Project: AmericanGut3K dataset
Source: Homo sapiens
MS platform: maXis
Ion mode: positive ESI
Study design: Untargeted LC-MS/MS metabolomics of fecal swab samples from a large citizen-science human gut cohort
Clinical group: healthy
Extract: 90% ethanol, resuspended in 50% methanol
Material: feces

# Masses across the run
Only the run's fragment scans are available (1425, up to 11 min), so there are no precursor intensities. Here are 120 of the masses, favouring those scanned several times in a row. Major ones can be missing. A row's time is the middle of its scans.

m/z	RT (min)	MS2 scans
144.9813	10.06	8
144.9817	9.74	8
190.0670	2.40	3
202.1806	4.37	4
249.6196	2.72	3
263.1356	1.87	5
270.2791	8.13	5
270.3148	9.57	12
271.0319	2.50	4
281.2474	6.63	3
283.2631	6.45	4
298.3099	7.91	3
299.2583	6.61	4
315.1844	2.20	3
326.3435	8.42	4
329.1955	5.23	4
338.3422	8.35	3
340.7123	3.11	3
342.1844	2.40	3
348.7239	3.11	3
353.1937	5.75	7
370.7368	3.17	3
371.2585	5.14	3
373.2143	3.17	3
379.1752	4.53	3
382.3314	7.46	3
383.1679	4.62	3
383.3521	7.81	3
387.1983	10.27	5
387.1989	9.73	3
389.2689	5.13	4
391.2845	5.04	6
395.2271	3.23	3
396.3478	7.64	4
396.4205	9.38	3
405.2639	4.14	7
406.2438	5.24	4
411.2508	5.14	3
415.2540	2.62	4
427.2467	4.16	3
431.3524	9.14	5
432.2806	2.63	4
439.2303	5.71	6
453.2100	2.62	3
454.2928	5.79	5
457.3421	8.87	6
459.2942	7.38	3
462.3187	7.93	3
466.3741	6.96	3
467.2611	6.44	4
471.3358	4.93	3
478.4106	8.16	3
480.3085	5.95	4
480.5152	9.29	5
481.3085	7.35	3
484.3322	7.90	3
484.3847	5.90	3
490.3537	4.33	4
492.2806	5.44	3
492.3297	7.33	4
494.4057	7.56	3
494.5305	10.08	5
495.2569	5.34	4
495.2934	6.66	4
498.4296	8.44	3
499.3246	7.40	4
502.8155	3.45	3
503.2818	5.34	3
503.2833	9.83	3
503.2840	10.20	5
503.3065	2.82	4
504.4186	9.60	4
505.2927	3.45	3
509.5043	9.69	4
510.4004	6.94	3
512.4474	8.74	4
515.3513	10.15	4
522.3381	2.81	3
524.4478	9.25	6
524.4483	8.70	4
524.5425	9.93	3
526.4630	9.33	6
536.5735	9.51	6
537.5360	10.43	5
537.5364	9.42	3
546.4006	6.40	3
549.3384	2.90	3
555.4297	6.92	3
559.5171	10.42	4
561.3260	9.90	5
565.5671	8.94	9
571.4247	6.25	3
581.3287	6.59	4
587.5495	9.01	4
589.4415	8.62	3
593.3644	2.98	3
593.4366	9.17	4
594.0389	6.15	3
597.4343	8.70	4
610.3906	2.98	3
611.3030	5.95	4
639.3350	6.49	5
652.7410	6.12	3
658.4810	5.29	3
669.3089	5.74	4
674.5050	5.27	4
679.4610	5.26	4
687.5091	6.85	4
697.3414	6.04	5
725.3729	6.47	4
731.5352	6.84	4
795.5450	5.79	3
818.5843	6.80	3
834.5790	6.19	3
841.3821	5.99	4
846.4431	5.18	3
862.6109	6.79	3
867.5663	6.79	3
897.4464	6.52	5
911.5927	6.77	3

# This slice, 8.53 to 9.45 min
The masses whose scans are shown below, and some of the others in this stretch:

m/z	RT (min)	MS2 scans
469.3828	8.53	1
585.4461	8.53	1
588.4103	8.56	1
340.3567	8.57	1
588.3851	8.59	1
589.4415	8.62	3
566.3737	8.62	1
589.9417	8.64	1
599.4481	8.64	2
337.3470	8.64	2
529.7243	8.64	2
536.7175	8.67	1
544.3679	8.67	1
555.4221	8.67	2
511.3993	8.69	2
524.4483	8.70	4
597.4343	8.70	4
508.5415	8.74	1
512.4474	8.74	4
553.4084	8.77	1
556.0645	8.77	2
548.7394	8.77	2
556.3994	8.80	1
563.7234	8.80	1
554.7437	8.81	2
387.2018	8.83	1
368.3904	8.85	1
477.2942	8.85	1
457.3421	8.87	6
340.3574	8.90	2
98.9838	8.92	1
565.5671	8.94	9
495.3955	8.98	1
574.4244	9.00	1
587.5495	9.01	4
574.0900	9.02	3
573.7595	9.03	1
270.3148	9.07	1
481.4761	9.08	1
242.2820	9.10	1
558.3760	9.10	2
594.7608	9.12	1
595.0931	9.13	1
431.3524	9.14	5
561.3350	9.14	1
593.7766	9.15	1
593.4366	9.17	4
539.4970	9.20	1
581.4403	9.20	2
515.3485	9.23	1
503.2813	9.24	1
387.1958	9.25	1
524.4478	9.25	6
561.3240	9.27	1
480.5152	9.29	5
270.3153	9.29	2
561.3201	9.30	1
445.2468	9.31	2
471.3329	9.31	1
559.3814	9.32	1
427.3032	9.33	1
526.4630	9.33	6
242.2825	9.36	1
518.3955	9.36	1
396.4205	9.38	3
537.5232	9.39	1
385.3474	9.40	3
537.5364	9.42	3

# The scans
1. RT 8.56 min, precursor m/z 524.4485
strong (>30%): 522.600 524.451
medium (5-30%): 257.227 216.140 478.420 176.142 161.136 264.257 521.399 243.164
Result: Formula: undetermined. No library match.

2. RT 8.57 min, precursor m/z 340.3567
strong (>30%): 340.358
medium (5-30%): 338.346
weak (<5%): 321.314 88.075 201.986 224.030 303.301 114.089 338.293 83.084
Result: Ion formula C22H46NO+; adduct and structure open. A better scan would help confirm this.

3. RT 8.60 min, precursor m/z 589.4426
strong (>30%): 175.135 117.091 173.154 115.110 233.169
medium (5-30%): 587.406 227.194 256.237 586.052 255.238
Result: Tentative composition C36H61O6+. A better scan would help confirm this.

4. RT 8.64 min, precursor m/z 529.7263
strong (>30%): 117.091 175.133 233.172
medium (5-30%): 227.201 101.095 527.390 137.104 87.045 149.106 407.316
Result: Small ions: 149.106 C9H13N2+, 87.045 C4H7O2+. Formula: undetermined. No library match.

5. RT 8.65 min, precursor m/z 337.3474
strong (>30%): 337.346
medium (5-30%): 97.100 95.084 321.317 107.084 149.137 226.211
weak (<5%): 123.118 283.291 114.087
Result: Ion formula C23H45O+; adduct and structure open. A better scan would help confirm this.

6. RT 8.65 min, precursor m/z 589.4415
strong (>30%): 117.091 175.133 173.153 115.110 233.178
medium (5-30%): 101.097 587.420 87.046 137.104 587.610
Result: Small ions: 117.091 C6H13O2+, 101.097 C6H13O+. Formula: undetermined. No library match.

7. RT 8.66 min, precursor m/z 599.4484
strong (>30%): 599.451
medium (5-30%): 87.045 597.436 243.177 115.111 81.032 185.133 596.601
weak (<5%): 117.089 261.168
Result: Tentative composition C32H64NaO8+. A better scan would help confirm this.

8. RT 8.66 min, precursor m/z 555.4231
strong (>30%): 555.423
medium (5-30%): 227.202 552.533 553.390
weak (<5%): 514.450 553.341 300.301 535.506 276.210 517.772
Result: Ion formula C30H60NaO7+; adduct and structure open. A better scan would help confirm this.

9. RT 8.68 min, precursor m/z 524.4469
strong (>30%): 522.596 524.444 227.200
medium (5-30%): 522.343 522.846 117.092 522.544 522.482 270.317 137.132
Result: Small ions: 137.132 C10H17+. Formula: undetermined. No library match.

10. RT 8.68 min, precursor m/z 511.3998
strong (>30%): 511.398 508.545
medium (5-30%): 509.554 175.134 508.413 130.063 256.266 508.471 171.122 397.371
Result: Tentative composition C28H56NaO6+. A better scan would help confirm this.

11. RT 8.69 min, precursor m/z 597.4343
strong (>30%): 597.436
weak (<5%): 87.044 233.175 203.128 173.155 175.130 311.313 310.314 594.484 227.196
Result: Tentative composition C32H62NaO8+. Another ion of the same compound would help confirm this.

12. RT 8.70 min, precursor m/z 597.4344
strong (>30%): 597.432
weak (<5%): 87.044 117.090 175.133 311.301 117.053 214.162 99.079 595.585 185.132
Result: Tentative composition C32H62NaO8+. Another ion of the same compound would help confirm this.

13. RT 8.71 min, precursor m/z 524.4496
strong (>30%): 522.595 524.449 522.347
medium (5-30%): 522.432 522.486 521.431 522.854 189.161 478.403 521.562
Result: Formula: undetermined. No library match.

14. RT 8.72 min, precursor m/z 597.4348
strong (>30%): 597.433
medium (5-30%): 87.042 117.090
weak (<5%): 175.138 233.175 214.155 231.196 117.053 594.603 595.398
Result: Tentative composition C32H62NaO8+. Another ion of the same compound would help confirm this.

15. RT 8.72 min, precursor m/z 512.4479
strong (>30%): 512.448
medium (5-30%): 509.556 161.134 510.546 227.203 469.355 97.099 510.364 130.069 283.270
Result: Formula: undetermined. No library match.

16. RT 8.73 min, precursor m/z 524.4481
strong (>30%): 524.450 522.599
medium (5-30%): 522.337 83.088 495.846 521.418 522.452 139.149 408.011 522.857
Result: Small ions: 139.149 C10H19+. Formula: undetermined. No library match.

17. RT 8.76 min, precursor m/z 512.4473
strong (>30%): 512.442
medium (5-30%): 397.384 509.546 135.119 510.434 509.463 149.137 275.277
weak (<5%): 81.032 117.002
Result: Tentative composition C34H58NO2+.

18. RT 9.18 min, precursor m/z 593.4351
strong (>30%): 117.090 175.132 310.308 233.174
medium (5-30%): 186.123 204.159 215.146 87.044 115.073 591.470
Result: A weak lead: HexCer 24:1;O3, C30H57NO9, [M+NH4]+. A better scan would help confirm this. Confidence 0.53.
Peaks: m/z 87.044 C4H7O2+; m/z 117.090 C6H13O2+; m/z 175.132 C9H19O3+; m/z 204.159 C10H22NO3+; m/z 233.174 C12H25O4+; m/z 310.308 C20H40NO+

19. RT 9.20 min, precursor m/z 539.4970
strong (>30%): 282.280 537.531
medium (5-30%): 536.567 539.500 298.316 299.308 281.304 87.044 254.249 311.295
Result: Small ions: 87.044 C4H7O2+. Formula: undetermined. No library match.

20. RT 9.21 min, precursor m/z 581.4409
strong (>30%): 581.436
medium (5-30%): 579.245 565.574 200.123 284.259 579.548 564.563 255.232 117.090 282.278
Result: Tentative composition C32H62NaO7+. A better scan would help confirm this.

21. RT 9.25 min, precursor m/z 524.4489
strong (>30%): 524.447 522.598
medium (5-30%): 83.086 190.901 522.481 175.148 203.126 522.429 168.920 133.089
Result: Small ions: 83.086 C6H11+. Formula: undetermined. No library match.

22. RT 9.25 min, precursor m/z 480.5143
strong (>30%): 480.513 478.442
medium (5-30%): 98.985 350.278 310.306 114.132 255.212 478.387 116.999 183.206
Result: Tentative composition C32H66NO+. A better scan would help confirm this.

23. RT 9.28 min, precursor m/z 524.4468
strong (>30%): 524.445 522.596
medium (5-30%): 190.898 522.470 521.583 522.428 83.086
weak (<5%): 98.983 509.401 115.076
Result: Small ions: 115.076 C6H11O2+, 83.086 C6H11+. Formula: undetermined. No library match.

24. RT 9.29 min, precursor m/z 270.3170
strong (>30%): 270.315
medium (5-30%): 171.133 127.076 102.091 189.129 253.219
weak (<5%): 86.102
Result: Tentative composition C18H40N+. A better scan would help confirm this.

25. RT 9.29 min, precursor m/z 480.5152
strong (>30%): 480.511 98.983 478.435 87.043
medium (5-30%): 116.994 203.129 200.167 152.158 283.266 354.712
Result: Tentative composition C32H66NO+. A better scan would help confirm this. Much of the strong signal is not assigned to this ion.

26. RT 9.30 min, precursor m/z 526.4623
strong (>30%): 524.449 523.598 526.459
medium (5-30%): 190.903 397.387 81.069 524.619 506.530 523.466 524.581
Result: Tentative composition C35H60NO2+. A better scan would help confirm this.

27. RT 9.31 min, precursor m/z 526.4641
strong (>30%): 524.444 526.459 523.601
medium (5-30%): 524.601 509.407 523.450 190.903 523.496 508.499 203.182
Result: Tentative composition C35H60NO2+. A better scan would help confirm this.

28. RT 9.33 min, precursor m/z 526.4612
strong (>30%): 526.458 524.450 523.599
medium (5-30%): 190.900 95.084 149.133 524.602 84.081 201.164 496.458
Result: Tentative composition C35H60NO2+. A better scan would help confirm this.

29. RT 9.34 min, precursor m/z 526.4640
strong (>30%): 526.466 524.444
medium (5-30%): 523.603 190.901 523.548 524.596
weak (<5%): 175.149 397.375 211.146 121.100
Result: Small ions: 121.100 C9H13+. Formula: undetermined. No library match.

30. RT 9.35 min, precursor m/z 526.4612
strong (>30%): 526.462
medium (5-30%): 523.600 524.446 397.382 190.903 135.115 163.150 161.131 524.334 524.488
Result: Tentative composition C35H60NO2+.

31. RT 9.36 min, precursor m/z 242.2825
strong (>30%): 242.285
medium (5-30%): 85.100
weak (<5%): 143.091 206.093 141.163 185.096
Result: Ion formula C16H36N+; adduct and structure open. A better scan would help confirm this.

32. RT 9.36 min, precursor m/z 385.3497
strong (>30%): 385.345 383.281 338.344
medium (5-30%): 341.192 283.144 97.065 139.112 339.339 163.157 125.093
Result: Small ions: 139.112 C9H15O+. Formula: undetermined. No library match.

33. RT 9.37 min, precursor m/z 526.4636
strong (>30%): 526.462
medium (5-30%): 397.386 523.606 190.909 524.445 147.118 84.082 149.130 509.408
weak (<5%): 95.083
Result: Tentative composition C35H60NO2+. A better scan would help confirm this.

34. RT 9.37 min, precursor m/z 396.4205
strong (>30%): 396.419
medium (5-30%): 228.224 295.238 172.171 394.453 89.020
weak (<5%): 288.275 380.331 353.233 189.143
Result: Ion formula C26H54NO+; adduct and structure open. A better scan would help confirm this.

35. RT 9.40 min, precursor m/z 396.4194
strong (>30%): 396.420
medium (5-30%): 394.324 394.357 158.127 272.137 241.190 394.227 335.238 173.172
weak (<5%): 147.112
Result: Tentative composition C26H54NO+. A better scan would help confirm this.

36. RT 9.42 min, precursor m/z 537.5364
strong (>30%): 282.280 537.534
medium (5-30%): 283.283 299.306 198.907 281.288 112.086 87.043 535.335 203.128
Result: Tentative composition C34H69N2O2+. Confidence 0.60. Likely class: Fatty Acyls.
Peaks: m/z 87.043 C4H7O2+; m/z 282.280 C18H36NO+; m/z 299.306 C18H39N2O+; m/z 537.534 precursor
Ranked candidates for C34H68N2O2 [M+H]+: N-[2-(hexadecanoylamino)ethyl]hexadecanamide, CCCCCCCCCCCCCCCC(=O)NCCNC(=O)CCCCCCCCCCCCCCC (0.37); not listed (0.63)

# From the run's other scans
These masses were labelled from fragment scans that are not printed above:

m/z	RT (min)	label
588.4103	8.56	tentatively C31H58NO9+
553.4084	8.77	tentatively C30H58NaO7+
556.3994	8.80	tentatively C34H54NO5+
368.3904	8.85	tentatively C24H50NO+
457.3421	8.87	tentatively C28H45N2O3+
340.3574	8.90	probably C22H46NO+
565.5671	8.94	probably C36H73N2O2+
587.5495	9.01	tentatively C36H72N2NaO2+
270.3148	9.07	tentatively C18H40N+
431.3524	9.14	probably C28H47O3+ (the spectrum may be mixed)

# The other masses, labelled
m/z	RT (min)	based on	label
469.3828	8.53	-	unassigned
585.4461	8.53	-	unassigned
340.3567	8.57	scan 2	probably C22H46NO+
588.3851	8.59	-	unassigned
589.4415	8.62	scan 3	tentatively C36H61O6+
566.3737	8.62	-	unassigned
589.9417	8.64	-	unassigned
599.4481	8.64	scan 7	tentatively C32H64NaO8+
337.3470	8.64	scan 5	probably C23H45O+
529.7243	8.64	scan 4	unassigned
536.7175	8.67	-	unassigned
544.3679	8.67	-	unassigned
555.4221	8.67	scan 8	probably C30H60NaO7+
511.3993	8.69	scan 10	tentatively C28H56NaO6+
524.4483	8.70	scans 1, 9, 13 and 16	unassigned
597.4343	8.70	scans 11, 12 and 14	tentatively C32H62NaO8+
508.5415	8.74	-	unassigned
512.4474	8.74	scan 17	tentatively C34H58NO2+
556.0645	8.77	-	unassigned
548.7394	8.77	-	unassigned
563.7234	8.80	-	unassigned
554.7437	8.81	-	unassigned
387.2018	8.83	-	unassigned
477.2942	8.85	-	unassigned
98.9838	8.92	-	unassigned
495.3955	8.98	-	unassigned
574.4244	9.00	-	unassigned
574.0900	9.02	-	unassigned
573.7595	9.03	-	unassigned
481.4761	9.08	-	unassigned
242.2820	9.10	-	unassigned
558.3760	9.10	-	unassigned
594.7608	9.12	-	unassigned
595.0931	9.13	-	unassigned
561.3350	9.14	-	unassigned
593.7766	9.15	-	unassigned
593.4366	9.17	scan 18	tentatively HexCer 24:1;O3, C30H57NO9 [M+NH4]+
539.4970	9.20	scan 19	unassigned
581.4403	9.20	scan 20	tentatively C32H62NaO7+
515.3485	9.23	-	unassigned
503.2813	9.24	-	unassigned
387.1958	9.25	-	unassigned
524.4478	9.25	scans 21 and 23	unassigned
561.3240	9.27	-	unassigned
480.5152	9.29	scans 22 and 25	tentatively C32H66NO+
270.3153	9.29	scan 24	tentatively C18H40N+
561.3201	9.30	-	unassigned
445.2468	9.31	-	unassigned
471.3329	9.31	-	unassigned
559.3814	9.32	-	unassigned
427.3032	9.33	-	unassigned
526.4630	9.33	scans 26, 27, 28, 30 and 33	tentatively C35H60NO2+
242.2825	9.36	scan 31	probably C16H36N+
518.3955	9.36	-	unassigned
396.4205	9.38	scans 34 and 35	probably C26H54NO+
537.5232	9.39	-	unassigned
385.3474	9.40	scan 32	unassigned
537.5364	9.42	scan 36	tentatively C34H69N2O2+